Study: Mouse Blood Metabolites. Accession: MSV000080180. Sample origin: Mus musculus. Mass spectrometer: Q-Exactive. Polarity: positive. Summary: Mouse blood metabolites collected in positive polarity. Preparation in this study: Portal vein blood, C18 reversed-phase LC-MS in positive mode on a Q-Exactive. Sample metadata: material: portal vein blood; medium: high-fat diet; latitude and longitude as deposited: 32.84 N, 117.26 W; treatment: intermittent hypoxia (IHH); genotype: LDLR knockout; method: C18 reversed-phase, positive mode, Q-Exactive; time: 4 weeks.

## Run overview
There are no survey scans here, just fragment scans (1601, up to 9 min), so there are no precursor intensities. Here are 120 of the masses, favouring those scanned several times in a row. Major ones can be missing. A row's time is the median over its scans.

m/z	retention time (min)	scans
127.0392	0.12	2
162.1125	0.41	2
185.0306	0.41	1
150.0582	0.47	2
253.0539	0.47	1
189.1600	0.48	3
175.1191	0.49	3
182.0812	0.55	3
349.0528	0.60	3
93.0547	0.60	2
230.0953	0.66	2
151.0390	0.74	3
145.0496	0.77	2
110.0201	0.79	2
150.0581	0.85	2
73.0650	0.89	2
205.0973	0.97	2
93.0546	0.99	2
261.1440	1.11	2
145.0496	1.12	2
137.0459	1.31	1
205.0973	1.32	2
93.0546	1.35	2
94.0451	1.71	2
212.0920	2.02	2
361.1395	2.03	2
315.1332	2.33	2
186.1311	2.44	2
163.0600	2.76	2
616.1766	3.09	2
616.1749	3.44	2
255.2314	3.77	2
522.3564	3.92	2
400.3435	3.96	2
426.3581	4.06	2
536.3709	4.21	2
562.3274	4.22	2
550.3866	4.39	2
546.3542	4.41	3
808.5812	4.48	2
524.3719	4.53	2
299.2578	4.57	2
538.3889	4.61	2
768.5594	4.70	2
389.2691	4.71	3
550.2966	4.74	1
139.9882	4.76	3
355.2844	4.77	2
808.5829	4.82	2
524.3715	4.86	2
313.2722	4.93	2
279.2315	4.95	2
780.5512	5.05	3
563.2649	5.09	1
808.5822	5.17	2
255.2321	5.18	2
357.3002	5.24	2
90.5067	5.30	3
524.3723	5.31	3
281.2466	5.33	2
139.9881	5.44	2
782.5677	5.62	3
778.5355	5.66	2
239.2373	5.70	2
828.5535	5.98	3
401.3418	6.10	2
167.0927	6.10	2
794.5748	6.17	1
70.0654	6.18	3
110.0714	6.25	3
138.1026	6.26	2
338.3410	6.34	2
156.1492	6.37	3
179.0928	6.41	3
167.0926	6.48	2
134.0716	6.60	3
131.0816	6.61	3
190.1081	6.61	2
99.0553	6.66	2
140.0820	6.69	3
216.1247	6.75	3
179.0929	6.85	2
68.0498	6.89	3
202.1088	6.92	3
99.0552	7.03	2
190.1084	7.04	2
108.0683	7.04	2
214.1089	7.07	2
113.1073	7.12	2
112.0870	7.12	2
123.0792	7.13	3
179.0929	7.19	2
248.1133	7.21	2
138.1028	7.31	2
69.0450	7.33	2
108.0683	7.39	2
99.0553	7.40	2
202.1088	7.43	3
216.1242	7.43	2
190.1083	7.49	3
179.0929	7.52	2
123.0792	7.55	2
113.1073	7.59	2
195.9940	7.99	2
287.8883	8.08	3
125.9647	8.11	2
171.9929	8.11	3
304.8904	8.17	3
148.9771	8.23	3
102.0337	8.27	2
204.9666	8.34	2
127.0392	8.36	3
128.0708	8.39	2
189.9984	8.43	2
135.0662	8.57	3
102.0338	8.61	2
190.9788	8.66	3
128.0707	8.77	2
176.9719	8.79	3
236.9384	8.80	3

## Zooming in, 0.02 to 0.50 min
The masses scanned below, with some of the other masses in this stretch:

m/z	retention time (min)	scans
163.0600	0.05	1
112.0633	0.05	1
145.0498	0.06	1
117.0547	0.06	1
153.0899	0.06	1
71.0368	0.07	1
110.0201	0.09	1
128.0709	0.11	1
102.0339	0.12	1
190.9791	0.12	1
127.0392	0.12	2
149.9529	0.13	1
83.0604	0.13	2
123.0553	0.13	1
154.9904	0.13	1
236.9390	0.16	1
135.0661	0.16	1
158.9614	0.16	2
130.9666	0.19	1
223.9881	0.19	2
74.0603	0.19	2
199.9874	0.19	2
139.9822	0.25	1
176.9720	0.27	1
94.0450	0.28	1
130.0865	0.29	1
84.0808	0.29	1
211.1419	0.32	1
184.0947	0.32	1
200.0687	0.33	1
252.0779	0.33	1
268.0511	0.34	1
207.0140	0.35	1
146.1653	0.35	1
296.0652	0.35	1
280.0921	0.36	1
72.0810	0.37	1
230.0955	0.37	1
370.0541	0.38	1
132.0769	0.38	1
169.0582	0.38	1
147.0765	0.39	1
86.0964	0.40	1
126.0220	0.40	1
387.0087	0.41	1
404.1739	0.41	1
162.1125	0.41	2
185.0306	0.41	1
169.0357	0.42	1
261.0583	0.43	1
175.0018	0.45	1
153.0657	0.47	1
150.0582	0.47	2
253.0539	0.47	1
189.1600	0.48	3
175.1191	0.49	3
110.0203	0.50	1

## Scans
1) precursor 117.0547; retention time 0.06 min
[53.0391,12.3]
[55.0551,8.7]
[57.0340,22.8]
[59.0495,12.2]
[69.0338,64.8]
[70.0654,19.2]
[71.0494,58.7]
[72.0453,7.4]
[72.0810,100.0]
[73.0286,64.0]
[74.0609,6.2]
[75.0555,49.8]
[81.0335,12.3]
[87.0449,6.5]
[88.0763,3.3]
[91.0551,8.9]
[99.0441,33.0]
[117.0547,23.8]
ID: Losses from the precursor: H2O to 99.0441, CH2O2 to 71.0494, C2H4O2 to 57.0340, CH2O2 + H2O to 53.0391. Fragments with one fitting formula: 87.0449 C4H7O2+, 75.0555 C2H7N2O+, 73.0286 C3H5O2+, 72.0453 C3H6NO+, 59.0495 C3H7O+, 57.0340 C3H5O+, 55.0551 C4H7+, 53.0391 C4H5+.

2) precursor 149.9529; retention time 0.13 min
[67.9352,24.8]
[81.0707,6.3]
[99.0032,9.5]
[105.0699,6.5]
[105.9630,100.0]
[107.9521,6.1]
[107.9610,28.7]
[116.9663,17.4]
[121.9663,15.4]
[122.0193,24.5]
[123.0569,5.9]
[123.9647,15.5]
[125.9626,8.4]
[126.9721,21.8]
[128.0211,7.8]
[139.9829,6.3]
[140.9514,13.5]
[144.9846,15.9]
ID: Likely inorganic or metal-containing ion.

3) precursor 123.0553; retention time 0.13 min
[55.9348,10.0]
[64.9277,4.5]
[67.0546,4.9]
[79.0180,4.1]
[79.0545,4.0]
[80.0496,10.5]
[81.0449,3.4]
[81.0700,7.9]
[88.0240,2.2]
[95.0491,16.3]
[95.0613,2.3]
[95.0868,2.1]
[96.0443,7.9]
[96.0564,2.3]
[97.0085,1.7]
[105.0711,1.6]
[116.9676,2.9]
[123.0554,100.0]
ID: Ion C6H7N2O+, likely [M+H]+ of C6H6N2O; structure open.

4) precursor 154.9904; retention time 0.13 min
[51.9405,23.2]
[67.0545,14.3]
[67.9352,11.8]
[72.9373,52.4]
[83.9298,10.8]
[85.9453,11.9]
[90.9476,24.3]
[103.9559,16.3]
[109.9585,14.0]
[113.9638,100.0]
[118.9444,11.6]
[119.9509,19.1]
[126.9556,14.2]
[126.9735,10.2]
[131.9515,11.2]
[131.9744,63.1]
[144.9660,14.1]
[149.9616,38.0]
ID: Likely inorganic or metal-containing ion.

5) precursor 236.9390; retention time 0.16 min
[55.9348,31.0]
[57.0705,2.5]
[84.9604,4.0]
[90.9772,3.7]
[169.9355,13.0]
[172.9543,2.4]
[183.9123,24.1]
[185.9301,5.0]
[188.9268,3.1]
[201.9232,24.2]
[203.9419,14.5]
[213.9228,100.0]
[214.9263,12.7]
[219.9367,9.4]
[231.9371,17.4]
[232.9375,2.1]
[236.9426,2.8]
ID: Likely inorganic or metal-containing ion.

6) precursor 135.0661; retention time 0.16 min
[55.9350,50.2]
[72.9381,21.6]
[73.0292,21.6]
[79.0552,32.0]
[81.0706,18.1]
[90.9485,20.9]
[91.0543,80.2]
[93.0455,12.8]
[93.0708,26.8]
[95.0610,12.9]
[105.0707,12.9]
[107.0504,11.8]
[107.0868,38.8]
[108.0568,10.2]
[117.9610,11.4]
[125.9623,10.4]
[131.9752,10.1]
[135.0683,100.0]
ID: Fragments with one fitting formula: 91.0543 C7H7+, 81.0706 C6H9+, 73.0292 C3H5O2+.

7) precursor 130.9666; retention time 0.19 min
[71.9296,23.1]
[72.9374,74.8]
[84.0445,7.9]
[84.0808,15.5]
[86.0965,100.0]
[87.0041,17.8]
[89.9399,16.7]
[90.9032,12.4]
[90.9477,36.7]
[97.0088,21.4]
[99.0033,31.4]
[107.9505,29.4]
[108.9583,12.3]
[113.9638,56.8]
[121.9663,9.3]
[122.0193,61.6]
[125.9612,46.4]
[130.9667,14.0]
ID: Likely iron adduct ion: FeC2H5NO2+.

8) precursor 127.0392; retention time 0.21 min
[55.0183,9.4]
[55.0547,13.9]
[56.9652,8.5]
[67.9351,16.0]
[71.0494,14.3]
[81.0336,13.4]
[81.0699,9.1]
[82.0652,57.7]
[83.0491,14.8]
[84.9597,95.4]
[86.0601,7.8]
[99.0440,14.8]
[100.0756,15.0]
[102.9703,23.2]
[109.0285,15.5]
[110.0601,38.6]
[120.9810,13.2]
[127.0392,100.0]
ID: Tentative composition C6H7O3+. Much of the strong signal is not assigned to this ion.

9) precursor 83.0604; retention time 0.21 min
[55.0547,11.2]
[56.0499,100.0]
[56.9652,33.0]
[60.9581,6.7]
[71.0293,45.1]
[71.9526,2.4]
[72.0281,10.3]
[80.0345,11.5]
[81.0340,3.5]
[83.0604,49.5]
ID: Composition C4H7N2+; not identified further. A better scan would help confirm this.

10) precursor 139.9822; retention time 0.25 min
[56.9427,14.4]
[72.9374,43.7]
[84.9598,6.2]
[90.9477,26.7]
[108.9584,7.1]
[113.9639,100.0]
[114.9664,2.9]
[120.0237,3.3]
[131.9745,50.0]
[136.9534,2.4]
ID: Likely inorganic or metal-containing ion.

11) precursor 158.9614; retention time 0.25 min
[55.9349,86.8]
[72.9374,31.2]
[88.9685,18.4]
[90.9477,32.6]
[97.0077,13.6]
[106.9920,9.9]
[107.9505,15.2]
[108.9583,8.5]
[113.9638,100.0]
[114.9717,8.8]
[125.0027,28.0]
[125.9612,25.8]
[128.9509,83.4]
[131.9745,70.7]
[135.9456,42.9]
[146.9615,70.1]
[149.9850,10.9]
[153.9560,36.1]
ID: Likely salt cluster ion.

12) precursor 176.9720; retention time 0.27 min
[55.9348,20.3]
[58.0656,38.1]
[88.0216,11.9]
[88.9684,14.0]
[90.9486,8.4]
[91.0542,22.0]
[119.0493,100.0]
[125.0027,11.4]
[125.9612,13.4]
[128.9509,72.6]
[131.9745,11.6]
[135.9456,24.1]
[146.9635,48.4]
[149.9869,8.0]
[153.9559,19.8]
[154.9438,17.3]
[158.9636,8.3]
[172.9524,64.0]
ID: Likely inorganic or metal-containing ion.

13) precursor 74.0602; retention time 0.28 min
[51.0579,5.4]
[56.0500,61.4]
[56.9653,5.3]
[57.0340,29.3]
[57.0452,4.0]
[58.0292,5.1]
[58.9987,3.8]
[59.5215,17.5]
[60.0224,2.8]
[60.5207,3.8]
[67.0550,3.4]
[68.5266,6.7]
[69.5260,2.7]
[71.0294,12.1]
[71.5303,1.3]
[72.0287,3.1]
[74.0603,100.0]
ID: Ion C3H8NO+, likely [M+H]+ of C3H7NO; structure open. A better scan would help confirm this.
Chance of each structure for C3H7NO [M+H]+: Propanamide, CCC(N)=O, p=17% | N-Methylacetamide, CNC(C)=O, p=9% | Aminoacetone, CC(=O)CN, p=5% | 1-aminoprop-1-en-1-ol, CC=C(N)O, p=5% | 2-methylaziridin-2-ol, CC1(O)CN1, p=5% | not listed, p=59%
Peak assignments: 56.0500 = C3H6N+ (loss of H2O) | 57.0340 = C3H5O+ (loss of NH3) | 58.0292 = C2H4NO+ (loss of CH4) | 74.0603 = C3H8NO+ (precursor)

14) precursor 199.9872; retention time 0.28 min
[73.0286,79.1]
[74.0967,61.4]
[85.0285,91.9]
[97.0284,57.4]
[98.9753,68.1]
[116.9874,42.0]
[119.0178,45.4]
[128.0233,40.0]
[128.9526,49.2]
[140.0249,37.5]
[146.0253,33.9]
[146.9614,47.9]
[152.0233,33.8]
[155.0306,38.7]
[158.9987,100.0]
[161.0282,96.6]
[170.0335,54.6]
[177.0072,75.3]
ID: Likely inorganic or metal-containing ion. A better scan would help confirm this.

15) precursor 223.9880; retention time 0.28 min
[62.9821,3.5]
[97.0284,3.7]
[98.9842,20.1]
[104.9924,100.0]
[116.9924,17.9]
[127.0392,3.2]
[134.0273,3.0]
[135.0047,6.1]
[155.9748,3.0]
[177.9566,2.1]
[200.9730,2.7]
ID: Likely inorganic or metal-containing ion. A better scan would help confirm this.

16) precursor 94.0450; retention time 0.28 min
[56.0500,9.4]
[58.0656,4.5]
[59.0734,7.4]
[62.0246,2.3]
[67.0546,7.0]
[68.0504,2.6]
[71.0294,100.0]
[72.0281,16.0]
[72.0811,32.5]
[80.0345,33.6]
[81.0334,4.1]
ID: No annotation.

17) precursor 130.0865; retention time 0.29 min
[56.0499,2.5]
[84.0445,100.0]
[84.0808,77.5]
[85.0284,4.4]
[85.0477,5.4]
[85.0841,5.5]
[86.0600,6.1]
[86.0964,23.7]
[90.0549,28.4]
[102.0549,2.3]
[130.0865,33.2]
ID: Tentatively Pipecolic acid, O=C(O)C1CCCCN1 (C6H11NO2, [M+H]+).
Chance of each structure for C6H11NO2 [M+H]+: Pipecolic acid, O=C(O)C1CCCCN1, p=67% | not listed, p=33%
Peak assignments: 84.0445 = C4H6NO+ (loss of C2H6O) | 84.0808 = C5H10N+ (loss of CH2O2) | 85.0284 = C4H5O2+ (loss of C2H7N) | 86.0600 = C4H8NO+ (loss of C2H4O) | 86.0964 = C5H12N+ (loss of CO2) | 90.0549 = C3H8NO2+ (loss of C3H4) | 130.0865 = C6H12NO2+ (precursor)

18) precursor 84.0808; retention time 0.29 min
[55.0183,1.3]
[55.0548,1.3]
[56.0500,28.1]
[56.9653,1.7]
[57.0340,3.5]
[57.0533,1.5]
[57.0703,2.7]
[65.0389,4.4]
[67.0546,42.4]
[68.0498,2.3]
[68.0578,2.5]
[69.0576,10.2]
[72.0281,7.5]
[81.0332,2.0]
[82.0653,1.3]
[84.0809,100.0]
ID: Ion C5H10N+, likely [M+H]+ of C5H9N; structure open.
Peak assignments: 56.0500 = C3H6N+ (loss of C2H4) | 57.0703 = C4H9+ (loss of HCN) | 67.0546 = C5H7+ (loss of NH3) | 68.0498 = C4H6N+ (loss of CH4) | 84.0809 = C5H10N+ (precursor)

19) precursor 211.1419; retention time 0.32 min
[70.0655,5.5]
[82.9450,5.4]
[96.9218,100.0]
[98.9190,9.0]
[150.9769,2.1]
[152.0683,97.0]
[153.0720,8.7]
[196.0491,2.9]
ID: Tentative composition C9H20N2NaO2+. Much of the strong signal is not assigned to this ion.

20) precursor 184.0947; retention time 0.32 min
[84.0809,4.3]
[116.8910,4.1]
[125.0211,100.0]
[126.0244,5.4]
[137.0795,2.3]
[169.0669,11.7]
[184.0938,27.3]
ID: Ion C7H15NNaO3+, likely [M+Na]+ of C7H15NO3; structure open.
Peak assignments: 84.0809 = C5H10N+ (loss of C2H5NaO3) | 125.0211 = C4H6NaO3+ (loss of C3H9N) | 184.0938 = C7H15NNaO3+ (precursor)

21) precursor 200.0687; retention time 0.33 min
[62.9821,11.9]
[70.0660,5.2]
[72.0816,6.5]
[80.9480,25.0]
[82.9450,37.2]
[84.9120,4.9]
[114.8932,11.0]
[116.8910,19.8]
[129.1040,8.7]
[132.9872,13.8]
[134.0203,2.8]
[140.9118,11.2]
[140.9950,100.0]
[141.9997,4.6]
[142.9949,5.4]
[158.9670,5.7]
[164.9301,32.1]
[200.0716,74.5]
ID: Elutes with scan 20, and together they fit one molecule, C7H15NO3, as [M+Na]+ there and [M+K]+ here. From this scan alone: Losses from the precursor: C3H9N to 140.9950. Fragments with one fitting formula: 72.0816 C4H10N+, 70.0660 C4H8N+.

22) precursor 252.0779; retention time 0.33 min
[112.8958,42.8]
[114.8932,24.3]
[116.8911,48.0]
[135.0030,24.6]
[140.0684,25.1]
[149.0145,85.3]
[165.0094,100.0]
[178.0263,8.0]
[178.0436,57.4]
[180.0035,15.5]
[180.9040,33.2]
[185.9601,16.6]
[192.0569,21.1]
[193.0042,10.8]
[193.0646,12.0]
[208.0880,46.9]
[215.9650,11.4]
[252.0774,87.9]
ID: Likely Ergothioneine, C[N+](C)(C)C(Cc1cnc([S-])[nH]1)C(=O)O (C9H15N3O2S, [M+Na]+). Likely class: Carboxylic acids and derivatives. Another ion of the same compound would help confirm this.
Peak assignments: 135.0030 = C3H2N3NaO2+• | 140.0684 = C5H11NNaO2+ (piece *C(C(=O)O)[N+](C)(C)C) | 149.0145 = C5H6N2NaS+ (loss of C4H9NO2) | 165.0094 = C5H6N2NaOS+ (loss of C4H9NO) | 178.0436 = C8H8N3S+ | 192.0569 = C7H11N3NaS+ (loss of C2H4O2) | 193.0042 = C6H6N2NaO2S+ (piece *C(Cc1cnc([S-])[nH]1)C(=O)O) | 208.0880 = C8H15N3NaS+ (loss of CO2) | 252.0774 = C9H15N3NaO2S+ (precursor)

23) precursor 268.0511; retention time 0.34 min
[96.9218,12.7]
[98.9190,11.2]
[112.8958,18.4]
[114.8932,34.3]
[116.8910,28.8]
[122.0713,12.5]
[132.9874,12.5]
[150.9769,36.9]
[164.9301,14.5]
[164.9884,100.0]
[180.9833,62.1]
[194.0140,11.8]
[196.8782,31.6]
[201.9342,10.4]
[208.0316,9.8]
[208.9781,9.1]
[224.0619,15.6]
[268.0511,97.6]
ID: Comes out with scan 22, and the two masses fit one molecule, C9H15N3O2S, as [M+Na]+ there and [M+K]+ here. Tentatively Ergothioneine, C[N+](C)(C)C(Cc1cnc([S-])[nH]1)C(=O)O (C9H15N3O2S, [M+K]+). Another ion of the same compound would help confirm this.
Peak assignments: 122.0713 = C6H8N3+ (loss of C3H7KO2S) | 150.9769 = C3H2KN3O2+• | 164.9884 = C5H6KN2S+ (loss of C4H9NO2) | 180.9833 = C5H6KN2OS+ (loss of C4H9NO) | 194.0140 = C6H9KN3S+ (loss of C3H6O2) | 208.0316 = C7H11KN3S+ (loss of C2H4O2) | 208.9781 = C6H6KN2O2S+ (loss of C3H9N) | 224.0619 = C8H15KN3S+ (loss of CO2) | 268.0511 = C9H15KN3O2S+ (precursor)

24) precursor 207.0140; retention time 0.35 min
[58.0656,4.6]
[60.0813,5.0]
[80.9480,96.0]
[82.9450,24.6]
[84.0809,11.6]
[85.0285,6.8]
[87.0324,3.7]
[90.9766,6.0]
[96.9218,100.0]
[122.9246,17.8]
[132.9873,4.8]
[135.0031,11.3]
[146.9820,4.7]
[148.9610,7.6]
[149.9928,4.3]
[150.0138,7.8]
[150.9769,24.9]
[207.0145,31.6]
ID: Tentative composition C5H9KN2NaO3+. Another ion of the same compound would help confirm this. Much of the strong signal is not assigned to this ion.

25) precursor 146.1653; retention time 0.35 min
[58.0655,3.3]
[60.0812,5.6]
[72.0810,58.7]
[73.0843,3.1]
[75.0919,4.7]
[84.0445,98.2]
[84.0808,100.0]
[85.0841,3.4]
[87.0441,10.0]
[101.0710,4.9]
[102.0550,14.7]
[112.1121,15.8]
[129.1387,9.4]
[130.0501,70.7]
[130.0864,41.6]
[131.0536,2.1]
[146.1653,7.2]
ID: Composition C7H20N3+; not identified further. Much of the strong signal is not assigned to this ion.

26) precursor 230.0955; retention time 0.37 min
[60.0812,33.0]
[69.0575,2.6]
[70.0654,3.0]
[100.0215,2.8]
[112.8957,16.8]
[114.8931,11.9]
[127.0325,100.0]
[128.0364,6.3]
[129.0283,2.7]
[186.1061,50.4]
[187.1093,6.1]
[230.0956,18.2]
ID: Comes out with scan 22, and the two masses fit one molecule, C9H15N3O2S, as [M+Na]+ there and [M+H]+ here. Level 2: Ergothioneine | C9H15N3O2S | [M+H]+ | C[N+](C)(C)C(Cc1c[nH]c(=S)[nH]1)C(=O)[O-].
Peak assignments: 60.0812 = C3H10N+ protonated trimethylamine | 100.0215 = C4H6NS+ (loss of C5H10N2O2) | 127.0325 = C5H7N2S+ (loss of C4H9NO2) | 186.1061 = C8H16N3S+ (loss of CO2) | 230.0956 = C9H16N3O2S+ (precursor)

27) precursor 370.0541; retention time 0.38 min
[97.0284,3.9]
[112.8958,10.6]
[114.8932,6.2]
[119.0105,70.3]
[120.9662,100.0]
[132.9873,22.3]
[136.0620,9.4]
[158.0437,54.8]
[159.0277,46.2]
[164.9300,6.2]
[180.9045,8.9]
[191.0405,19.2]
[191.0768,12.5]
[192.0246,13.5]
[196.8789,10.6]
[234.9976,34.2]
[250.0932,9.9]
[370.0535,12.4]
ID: Composition C10H14N5NaO7P+; not identified further. Likely class: Purine nucleotides.
Peak assignments: 119.0105 = C5H4NaO2+ | 136.0620 = C5H6N5+ | 191.0768 = C5H11N4O4+ (loss of C5H3NNaO3P) | 250.0932 = C8H13N5NaO3+ (loss of C2HO4P) | 370.0535 = C10H14N5NaO7P+ (precursor)

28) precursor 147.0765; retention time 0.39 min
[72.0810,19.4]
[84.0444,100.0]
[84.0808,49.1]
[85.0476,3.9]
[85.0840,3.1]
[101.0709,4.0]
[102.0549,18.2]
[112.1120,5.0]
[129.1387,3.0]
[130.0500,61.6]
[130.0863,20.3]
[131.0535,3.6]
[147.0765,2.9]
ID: Likely Glutamine, NC(=O)CCC(N)C(=O)O (C5H10N2O3, [M+H]+). Likely class: Carboxylic acids and derivatives.
Chance of each structure for C5H10N2O3 [M+H]+: Glutamine, NC(=O)CCC(N)C(=O)O, p=89% | not listed, p=11%
Peak assignments: 72.0810 = C4H10N+ (loss of CHNO3) | 84.0444 = C4H6NO+ (loss of CH5NO2) | 102.0549 = C4H8NO2+ (loss of CH3NO) | 130.0500 = C5H8NO3+ (loss of NH3) | 147.0765 = C5H11N2O3+ (precursor)

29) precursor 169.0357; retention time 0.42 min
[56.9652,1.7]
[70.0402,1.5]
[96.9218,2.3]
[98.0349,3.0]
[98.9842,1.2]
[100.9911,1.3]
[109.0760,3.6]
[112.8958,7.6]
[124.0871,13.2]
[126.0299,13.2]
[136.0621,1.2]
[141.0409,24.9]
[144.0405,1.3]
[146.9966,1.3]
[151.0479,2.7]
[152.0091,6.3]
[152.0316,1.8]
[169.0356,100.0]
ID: Likely Uric acid, O=c1[nH]c(=O)c2[nH]c(O)nc2[nH]1 (C5H4N4O3, [M+H]+). Likely class: Imidazopyrimidines.
Chance of each structure for C5H4N4O3 [M+H]+: Uric acid, O=c1[nH]c(=O)c2[nH]c(O)nc2[nH]1, p=83% | not listed, p=17%
Peak assignments: 98.0349 = C3H4N3O+ (loss of C2HNO2) | 126.0299 = C4H4N3O2+ (loss of HNCO) | 141.0409 = C4H5N4O2+ (loss of CO) | 169.0356 = C5H5N4O3+ (precursor)

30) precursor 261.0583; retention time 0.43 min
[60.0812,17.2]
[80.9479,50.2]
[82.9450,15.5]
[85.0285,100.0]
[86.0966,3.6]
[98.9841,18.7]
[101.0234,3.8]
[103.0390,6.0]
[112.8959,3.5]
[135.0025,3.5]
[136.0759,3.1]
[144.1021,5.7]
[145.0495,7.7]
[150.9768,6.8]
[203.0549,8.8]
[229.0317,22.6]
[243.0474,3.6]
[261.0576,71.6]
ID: Tentative composition C8H14NaO8+.
Chance of each structure for C8H14O8 [M+Na]+: COC1(C(=O)O)OC(CO)C(O)C(O)C1O, p=21% | not listed, p=79%
Peak assignments: 85.0285 = C4H5O2+ (loss of C4H9NaO6) | 103.0390 = C4H7O3+ (loss of C4H7NaO5) | 145.0495 = C6H9O4+ (loss of C2H5NaO4) | 203.0549 = C8H11O6+ | 229.0317 = C7H10NaO7+ (loss of CH4O) | 261.0576 = C8H14NaO8+ (precursor)

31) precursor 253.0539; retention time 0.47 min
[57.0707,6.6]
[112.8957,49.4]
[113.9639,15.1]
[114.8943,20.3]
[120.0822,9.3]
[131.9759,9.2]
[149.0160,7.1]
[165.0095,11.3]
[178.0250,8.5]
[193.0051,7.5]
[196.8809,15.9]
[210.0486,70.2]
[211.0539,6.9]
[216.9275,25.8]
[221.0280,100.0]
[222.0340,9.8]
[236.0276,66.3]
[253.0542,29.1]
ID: Losses from the precursor: NH3 to 236.0276, CH4O to 221.0280, HNCO to 210.0486. Fragments with one fitting formula: 57.0707 C4H9+. Ranked ion formulas (unconfirmed): C9H12ClF2N2O2+ 0.15.

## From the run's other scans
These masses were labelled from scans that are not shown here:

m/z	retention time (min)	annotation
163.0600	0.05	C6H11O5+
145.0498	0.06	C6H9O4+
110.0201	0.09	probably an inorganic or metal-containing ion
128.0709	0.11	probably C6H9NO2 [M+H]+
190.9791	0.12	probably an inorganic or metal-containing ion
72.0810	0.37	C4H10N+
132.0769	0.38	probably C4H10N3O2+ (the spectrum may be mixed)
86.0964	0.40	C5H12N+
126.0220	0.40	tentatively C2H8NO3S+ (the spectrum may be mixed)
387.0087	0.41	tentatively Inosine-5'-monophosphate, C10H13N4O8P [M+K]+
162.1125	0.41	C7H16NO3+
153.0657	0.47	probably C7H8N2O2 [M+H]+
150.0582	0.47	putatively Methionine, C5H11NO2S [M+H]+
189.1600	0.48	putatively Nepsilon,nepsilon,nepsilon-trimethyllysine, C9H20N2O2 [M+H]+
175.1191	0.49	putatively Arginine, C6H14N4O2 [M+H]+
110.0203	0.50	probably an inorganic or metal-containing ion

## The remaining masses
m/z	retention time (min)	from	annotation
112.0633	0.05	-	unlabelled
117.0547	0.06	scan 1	unlabelled
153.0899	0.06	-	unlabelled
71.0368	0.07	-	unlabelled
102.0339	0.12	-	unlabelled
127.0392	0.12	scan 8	tentatively C6H7O3+ (the spectrum may be mixed)
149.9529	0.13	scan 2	probably an inorganic or metal-containing ion
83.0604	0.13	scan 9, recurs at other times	probably C4H7N2+ (perhaps background, or a peak's tail)
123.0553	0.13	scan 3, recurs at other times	probably C6H6N2O [M+H]+ (perhaps background, or a peak's tail)
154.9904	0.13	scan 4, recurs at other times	probably an inorganic or metal-containing ion (perhaps background, or a peak's tail)
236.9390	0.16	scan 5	probably an inorganic or metal-containing ion
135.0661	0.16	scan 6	unlabelled
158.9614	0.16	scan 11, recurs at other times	probably a salt cluster ion (perhaps background, or a peak's tail)
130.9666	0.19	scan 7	probably an iron adduct ion
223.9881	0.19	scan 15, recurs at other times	probably an inorganic or metal-containing ion (perhaps background, or a peak's tail)
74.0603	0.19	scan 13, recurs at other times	probably C3H7NO [M+H]+ (perhaps background, or a peak's tail)
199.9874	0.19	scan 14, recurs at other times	probably an inorganic or metal-containing ion (perhaps background, or a peak's tail)
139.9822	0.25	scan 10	probably an inorganic or metal-containing ion
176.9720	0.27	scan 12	probably an inorganic or metal-containing ion
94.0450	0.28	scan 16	unlabelled
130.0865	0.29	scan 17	tentatively Pipecolic acid, C6H11NO2 [M+H]+
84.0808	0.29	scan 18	probably C5H9N [M+H]+
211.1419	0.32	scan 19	tentatively C9H20N2NaO2+ (the spectrum may be mixed)
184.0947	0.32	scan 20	probably C7H15NO3 [M+Na]+
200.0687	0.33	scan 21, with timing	probably [M+K]+ of the molecule that gives 184.0947 (C7H15NO3)
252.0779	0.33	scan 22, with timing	probably [M+Na]+ of the molecule that gives 230.0955 (putatively Ergothioneine)
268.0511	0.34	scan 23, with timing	probably [M+K]+ of the molecule that gives 230.0955 (putatively Ergothioneine)
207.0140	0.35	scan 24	tentatively C5H9KN2NaO3+ (the spectrum may be mixed)
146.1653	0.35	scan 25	probably C7H20N3+ (the spectrum may be mixed)
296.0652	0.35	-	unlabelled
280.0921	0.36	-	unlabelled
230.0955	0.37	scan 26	putatively Ergothioneine, C9H15N3O2S [M+H]+
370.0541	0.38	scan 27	C10H14N5NaO7P+
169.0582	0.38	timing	probably [M+Na]+ of the molecule that gives 147.0765 (likely Glutamine)
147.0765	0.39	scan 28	likely Glutamine, C5H10N2O3 [M+H]+
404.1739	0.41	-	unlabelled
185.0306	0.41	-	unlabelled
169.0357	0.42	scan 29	likely Uric acid, C5H4N4O3 [M+H]+
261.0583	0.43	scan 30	tentatively C8H14NaO8+
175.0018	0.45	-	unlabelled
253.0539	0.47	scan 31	unlabelled

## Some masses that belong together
- At 0.32 min, 2 masses probably come from one molecule, C7H15NO3: 184.0947 [M+Na]+ and 200.0687 [M+K]+.
- At 0.37 min, 3 masses probably come from one molecule, putatively Ergothioneine (C9H15N3O2S): 230.0955 [M+H]+, 252.0779 [M+Na]+ and 268.0511 [M+K]+.
- At 0.39 min, 2 masses probably come from one molecule, likely Glutamine (C5H10N2O3): 147.0765 [M+H]+ and 169.0582 [M+Na]+.